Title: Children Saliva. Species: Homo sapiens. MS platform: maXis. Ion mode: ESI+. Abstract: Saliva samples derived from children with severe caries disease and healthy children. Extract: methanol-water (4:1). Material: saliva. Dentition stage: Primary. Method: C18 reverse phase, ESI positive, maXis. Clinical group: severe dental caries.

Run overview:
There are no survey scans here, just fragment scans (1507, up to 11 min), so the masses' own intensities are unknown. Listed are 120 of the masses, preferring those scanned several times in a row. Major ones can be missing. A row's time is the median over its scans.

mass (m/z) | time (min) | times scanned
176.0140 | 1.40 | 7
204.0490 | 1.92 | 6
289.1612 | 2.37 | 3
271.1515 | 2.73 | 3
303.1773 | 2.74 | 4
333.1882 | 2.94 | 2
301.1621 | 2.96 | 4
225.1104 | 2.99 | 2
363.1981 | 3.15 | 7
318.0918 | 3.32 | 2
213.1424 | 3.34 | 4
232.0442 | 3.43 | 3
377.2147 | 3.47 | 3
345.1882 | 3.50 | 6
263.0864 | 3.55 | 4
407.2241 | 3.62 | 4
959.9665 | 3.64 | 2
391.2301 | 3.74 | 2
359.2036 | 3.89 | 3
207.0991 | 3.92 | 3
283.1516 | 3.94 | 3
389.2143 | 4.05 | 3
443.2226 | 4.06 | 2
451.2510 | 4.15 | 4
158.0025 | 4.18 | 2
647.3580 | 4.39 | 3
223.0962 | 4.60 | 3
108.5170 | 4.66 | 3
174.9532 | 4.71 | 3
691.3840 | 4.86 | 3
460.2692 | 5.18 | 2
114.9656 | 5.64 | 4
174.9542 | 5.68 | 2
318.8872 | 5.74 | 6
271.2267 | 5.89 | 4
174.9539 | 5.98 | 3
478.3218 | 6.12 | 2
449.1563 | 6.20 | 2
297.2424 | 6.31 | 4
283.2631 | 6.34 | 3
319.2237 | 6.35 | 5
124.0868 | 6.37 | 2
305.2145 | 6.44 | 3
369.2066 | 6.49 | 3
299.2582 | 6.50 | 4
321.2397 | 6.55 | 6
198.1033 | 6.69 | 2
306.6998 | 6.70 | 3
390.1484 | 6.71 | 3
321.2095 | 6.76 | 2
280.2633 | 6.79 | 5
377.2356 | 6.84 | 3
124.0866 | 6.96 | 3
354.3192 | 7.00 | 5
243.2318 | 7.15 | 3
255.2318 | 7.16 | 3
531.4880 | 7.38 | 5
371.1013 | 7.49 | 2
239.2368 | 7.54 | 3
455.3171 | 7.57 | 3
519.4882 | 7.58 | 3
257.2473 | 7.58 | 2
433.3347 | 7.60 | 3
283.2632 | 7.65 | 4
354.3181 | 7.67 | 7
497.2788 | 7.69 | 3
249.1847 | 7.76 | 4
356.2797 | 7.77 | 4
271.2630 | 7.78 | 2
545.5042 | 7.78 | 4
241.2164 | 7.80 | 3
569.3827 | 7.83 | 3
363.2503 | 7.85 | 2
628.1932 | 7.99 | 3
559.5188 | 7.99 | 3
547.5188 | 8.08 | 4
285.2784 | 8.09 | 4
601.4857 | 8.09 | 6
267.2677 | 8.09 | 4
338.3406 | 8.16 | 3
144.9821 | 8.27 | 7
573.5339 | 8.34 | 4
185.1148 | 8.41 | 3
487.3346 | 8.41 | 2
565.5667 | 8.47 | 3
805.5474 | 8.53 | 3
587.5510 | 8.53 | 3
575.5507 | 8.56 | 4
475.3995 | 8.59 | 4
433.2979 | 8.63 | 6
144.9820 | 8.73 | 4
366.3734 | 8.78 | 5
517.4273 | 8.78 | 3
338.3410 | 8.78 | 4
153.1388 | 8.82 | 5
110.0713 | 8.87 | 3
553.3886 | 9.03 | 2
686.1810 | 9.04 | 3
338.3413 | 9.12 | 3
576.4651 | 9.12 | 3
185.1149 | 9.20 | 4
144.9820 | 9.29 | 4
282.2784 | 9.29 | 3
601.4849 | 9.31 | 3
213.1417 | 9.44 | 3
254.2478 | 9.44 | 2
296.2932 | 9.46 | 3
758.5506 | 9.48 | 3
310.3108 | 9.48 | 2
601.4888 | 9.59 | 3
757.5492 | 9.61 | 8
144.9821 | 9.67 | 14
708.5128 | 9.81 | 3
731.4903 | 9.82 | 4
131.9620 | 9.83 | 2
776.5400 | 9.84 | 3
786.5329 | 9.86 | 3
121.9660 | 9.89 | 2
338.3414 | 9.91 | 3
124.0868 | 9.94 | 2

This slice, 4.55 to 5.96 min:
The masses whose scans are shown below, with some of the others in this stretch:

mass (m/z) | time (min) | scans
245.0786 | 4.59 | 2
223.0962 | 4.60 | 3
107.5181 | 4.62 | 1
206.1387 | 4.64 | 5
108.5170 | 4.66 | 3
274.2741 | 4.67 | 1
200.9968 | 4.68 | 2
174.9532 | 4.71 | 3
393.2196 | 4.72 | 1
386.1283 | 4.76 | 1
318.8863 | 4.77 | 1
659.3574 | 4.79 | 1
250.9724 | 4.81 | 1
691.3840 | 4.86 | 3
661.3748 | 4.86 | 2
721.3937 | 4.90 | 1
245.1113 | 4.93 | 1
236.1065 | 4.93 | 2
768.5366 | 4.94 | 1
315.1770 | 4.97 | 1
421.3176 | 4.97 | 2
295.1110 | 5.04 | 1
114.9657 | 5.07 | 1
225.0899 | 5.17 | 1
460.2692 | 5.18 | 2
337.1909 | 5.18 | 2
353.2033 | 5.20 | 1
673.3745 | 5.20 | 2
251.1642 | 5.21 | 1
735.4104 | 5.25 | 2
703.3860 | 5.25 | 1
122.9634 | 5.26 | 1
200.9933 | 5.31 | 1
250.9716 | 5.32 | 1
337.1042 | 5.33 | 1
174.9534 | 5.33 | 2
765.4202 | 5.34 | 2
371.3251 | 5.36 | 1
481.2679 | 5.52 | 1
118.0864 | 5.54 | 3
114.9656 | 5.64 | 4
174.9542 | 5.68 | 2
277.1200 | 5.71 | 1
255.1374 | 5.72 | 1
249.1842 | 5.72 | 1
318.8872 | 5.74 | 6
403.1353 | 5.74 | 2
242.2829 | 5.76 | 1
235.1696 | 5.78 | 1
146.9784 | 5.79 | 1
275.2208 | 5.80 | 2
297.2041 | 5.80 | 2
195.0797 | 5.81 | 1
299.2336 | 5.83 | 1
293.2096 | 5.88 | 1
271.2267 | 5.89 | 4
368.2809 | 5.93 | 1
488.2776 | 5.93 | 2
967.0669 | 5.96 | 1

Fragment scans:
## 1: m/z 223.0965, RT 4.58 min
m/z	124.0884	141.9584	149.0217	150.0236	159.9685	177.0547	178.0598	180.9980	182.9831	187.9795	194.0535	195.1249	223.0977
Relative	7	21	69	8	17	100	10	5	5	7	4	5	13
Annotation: The ion is C12H15O4+. This scan alone may not settle the call.

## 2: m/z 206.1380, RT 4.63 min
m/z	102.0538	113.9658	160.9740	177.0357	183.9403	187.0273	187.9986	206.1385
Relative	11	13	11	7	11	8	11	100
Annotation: Ion formula probably C9H20NO4+. This scan alone may not settle the call.

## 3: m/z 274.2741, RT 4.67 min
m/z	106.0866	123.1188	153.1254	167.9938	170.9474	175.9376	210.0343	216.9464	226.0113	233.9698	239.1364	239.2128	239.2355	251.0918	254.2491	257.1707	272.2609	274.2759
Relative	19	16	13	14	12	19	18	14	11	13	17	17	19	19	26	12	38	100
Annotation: The ion is C16H36NO2+.

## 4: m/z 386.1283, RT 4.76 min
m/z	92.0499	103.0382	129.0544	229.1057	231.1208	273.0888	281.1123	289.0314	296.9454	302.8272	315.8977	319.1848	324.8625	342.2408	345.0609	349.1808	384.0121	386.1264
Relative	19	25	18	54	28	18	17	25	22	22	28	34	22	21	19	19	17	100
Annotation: Ion formula probably C18H20N5O3S+. This scan alone may not settle the call.

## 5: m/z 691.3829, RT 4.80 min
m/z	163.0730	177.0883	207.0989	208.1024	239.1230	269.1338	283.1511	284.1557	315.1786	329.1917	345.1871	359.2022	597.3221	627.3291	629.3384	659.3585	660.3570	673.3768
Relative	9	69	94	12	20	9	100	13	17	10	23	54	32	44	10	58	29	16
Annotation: Ion formula probably C42H51N4O5+. This scan alone may not settle the call.
Assigned peaks: 177.0883 = C9H11N3O+• | 207.0989 = C10H13N3O2+• | 269.1338 = C21H17+ | 283.1511 = C13H21N3O4+• | 315.1786 = C14H25N3O5+• | 329.1917 = C24H25O+ | 345.1871 = C24H25O2+ | 359.2022 = C25H27O2+ | 597.3221 = C39H41N4O2+ | 627.3291 = C40H43N4O3+ | 629.3384 = C41H45N2O4+ | 659.3585 = C41H47N4O4+ | 673.3768 = C42H49N4O4+
Chance of each structure for C42H50N4O5 [M+H]+: 18% CCC12CC3CC4(CN5CCC67C(=C(C(=O)OC)CC8(CCOC48)C56)Nc4ccccc47)CN4c5ccccc5C5(CCN(CC(O)C1O)C25)C34 | 82% something else

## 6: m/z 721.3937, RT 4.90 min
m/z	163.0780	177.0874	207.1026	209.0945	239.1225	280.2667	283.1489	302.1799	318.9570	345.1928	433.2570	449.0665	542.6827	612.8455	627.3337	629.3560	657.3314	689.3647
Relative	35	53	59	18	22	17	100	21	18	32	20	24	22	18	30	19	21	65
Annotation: Ion formula probably C43H53N4O6+. This scan alone may not settle the call.
Assigned peaks: 177.0874 = C6H13N2O4+ | 207.1026 = C12H15O3+ | 239.1225 = C8H19N2O6+ | 283.1489 = C22H19+ | 345.1928 = C18H25N4O3+ | 627.3337 = C40H43N4O3+ | 629.3560 = C38H49N2O6+ | 657.3314 = C42H45N2O5+ | 689.3647 = C42H49N4O5+
Chance of each structure for C43H52N4O6 [M+H]+: 13% CCC1CC2CN3CCc4c([nH]c5c(-c6c(OC)ccc7c8c([nH]c67)C6(C(=O)OC)CC7CC(CC)C6N(CC8)C7)c(O)ccc45)C(C(=O)OC)(C2)C13 | 4% COC(=O)C1=C2Nc3ccccc3C23CCN2C(O)C4(CC5CC67CCOC6CCN6CCC(C5N(c5ccccc5OC)C4)C67)C4OCCC4(C1)C23 | 83% something else

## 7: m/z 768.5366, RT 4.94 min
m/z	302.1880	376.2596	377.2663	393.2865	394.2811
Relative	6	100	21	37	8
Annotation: Ion formula probably C42H70N7O6+. Another ion of the same compound would help confirm this.
Assigned peaks: 376.2596 = C21H34N3O3+ | 393.2865 = C21H37N4O3+ | 394.2811 = C20H36N5O3+

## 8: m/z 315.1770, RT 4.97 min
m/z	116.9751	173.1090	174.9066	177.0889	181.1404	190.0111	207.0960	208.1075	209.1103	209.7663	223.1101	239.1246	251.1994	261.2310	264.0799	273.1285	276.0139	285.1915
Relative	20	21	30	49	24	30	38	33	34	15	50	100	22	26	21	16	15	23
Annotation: Ion formula probably C12H23N6O4+. This scan alone may not settle the call.

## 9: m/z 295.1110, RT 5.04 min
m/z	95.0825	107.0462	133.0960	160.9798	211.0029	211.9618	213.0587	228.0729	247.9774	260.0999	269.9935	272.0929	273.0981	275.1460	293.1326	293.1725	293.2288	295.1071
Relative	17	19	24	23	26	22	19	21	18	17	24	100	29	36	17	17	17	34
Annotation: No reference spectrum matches. No confident formula.

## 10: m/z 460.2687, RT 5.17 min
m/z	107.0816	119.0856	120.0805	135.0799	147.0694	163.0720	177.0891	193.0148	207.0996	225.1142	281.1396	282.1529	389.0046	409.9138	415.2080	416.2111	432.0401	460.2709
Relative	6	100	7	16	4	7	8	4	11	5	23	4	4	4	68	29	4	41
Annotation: Ion formula probably C27H34N5O2+. This scan alone may not settle the call.
Assigned peaks: 107.0816 = C3H11N2O2+ | 119.0856 = C9H11+ | 120.0805 = C8H10N+ | 135.0799 = C9H11O+ | 207.0996 = C10H13N3O2+• | 225.1142 = C13H13N4+ | 281.1396 = C16H17N4O+ | 460.2709 = C27H34N5O2+ precursor

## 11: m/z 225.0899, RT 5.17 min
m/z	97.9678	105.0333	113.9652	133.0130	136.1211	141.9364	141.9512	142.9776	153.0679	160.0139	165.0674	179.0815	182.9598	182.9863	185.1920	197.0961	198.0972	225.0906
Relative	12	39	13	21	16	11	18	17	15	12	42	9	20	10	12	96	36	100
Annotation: The ion is C15H13O2+. This scan alone may not settle the call. Much of the strong signal is not assigned to this ion.

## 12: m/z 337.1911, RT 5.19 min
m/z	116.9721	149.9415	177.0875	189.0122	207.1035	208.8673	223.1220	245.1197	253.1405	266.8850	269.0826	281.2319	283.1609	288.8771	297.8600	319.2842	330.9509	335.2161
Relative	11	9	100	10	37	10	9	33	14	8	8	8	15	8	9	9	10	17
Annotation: Ion formula probably C21H25N2O2+. Much of the strong signal is not assigned to this ion.

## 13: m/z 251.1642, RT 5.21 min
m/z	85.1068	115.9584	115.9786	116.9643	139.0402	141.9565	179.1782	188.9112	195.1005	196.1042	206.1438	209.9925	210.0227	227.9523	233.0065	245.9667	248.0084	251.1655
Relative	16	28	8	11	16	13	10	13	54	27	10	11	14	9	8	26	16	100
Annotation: Ion formula probably C15H23O3+.

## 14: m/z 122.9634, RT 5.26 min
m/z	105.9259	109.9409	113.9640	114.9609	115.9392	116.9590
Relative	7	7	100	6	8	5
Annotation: Likely inorganic or metal-containing ion.

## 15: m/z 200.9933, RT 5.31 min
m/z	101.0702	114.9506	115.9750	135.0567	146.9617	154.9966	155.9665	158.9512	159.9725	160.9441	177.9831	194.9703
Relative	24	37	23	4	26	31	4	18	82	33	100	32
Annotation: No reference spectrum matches. No confident formula. Mass differences fit 3 H2O to 146.9617.

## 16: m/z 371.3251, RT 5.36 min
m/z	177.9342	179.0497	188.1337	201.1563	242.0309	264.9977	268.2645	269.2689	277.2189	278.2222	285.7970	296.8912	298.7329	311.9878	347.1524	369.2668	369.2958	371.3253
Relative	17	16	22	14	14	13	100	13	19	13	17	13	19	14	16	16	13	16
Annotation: Ion formula probably C21H43N2O3+. This scan alone may not settle the call. Much of the strong signal is not assigned to this ion.

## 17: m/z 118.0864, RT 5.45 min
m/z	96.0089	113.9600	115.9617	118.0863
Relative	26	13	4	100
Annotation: Ion formula probably C5H12NO2+. This scan alone may not settle the call.

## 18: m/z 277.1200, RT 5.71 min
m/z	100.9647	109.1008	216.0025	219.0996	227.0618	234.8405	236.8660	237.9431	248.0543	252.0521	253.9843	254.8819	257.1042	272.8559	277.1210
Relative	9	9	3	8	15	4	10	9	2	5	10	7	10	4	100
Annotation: Ion formula probably C17H18NaO2+. Another ion of the same compound would help confirm this.

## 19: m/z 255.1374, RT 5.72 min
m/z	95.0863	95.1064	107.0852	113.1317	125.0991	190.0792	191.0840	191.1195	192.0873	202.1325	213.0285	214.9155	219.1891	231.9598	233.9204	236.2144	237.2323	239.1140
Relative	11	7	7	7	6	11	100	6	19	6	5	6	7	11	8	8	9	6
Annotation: Ion formula probably C17H19O2+. This scan alone may not settle the call.

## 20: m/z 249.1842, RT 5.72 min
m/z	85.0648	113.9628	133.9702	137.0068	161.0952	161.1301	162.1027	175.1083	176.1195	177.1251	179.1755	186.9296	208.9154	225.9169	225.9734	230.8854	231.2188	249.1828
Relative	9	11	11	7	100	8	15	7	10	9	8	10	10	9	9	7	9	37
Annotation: C16H25O2+; most likely C16H24O2 as [M+H]+. No structure assigned. This scan alone may not settle the call.
Assigned peaks: 85.0648 = C5H9O+ | 161.0952 = C11H13O+ | 162.1027 = C11H14O+• | 249.1828 = C16H25O2+ precursor

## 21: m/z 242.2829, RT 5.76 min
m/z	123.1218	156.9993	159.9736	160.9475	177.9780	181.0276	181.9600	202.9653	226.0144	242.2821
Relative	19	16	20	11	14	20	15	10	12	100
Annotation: Ion formula probably C16H36N+. This scan alone may not settle the call. Much of the strong signal is not assigned to this ion.

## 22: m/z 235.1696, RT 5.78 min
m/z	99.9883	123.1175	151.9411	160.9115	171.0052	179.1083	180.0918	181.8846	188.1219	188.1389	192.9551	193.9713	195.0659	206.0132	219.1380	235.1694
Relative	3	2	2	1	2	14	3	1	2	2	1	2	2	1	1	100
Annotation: Ion formula probably C15H23O2+.

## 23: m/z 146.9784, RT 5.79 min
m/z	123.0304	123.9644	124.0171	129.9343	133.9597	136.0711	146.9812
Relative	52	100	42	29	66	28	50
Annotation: Likely inorganic or metal-containing ion.

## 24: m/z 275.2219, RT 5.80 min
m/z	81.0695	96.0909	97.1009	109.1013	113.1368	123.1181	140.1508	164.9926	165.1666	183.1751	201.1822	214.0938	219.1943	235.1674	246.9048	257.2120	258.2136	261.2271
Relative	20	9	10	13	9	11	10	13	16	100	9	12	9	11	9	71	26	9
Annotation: A weak lead: MG 12:0, C15H30O4, [M+H]+. This scan alone may not settle the call.
Assigned peaks: 81.0695 = C6H9+ | 97.1009 = C7H13+ | 109.1013 = C8H13+ | 183.1751 = C12H23O+ | 219.1943 = C12H27O3+ | 257.2120 = C15H29O3+

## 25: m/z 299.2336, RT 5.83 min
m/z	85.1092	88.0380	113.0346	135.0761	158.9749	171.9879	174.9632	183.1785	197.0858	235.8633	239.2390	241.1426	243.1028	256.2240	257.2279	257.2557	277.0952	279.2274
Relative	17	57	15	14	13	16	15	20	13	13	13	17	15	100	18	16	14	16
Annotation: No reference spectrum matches. No confident formula. Mass differences fit HF to 279.2274.

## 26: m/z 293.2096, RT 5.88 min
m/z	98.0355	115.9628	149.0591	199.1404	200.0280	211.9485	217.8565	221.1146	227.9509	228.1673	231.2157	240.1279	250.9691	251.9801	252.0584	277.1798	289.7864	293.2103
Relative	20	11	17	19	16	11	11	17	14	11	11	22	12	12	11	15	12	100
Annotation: Ion formula probably C16H30NaO3+. Another ion of the same compound would help confirm this.

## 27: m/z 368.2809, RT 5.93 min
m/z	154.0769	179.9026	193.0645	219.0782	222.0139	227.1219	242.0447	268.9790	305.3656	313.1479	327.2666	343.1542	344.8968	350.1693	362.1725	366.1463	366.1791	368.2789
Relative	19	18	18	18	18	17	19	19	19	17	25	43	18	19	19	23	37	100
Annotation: Ion formula probably C21H38NO4+. This scan alone may not settle the call. Much of the strong signal is not assigned to this ion.

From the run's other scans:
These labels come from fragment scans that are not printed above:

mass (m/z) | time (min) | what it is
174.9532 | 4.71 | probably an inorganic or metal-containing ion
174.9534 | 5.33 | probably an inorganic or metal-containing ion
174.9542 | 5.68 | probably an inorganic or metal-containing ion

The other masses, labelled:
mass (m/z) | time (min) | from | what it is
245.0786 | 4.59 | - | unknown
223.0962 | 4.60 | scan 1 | probably C12H15O4+
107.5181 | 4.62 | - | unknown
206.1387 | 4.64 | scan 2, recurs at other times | tentatively C9H20NO4+ (perhaps background, or a peak's tail)
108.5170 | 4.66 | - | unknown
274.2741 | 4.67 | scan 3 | probably C16H36NO2+
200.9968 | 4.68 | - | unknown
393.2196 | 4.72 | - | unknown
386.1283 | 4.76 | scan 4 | tentatively C18H20N5O3S+
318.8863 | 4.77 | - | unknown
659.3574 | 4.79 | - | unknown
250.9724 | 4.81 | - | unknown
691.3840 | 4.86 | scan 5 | tentatively C42H51N4O5+
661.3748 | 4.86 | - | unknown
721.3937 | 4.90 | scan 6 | tentatively C43H53N4O6+
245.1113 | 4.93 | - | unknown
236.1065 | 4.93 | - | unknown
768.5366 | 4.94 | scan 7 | tentatively C42H70N7O6+
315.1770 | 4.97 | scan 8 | tentatively C12H23N6O4+
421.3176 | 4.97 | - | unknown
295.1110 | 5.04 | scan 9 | unknown
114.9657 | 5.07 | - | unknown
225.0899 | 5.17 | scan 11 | probably C15H13O2+ (the spectrum may be mixed)
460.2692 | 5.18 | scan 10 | tentatively C27H34N5O2+
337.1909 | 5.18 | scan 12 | tentatively C21H25N2O2+ (the spectrum may be mixed)
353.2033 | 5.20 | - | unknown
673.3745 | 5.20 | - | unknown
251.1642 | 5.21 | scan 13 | tentatively C15H23O3+
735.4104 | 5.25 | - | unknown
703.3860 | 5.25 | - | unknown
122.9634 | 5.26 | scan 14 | probably an inorganic or metal-containing ion
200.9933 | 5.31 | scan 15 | unknown
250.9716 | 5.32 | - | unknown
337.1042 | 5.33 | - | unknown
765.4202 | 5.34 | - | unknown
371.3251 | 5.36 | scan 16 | tentatively C21H43N2O3+ (the spectrum may be mixed)
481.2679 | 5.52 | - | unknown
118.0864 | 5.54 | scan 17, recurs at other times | tentatively C5H12NO2+ (perhaps background, or a peak's tail)
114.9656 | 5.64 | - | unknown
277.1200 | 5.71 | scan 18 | tentatively C17H18NaO2+
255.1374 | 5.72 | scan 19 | tentatively C17H19O2+
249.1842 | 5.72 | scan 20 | probably C16H24O2 [M+H]+
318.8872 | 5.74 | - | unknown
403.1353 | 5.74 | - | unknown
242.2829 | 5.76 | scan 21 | tentatively C16H36N+ (the spectrum may be mixed)
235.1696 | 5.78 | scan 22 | tentatively C15H23O2+
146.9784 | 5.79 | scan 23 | probably an inorganic or metal-containing ion
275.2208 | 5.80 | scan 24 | tentatively MG 12:0, C15H30O4 [M+H]+
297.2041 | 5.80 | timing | probably [M+Na]+ of the molecule that gives 275.2208 (tentatively MG 12:0)
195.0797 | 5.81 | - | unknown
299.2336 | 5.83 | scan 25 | unknown
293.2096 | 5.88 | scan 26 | tentatively C16H30NaO3+
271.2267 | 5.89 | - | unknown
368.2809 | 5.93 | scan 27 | tentatively C21H38NO4+ (the spectrum may be mixed)
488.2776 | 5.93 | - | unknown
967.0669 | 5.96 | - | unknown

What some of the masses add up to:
- At 5.80 min, 2 masses probably come from one molecule, tentatively MG 12:0 (C15H30O4): 275.2208 [M+H]+ and 297.2041 [M+Na]+.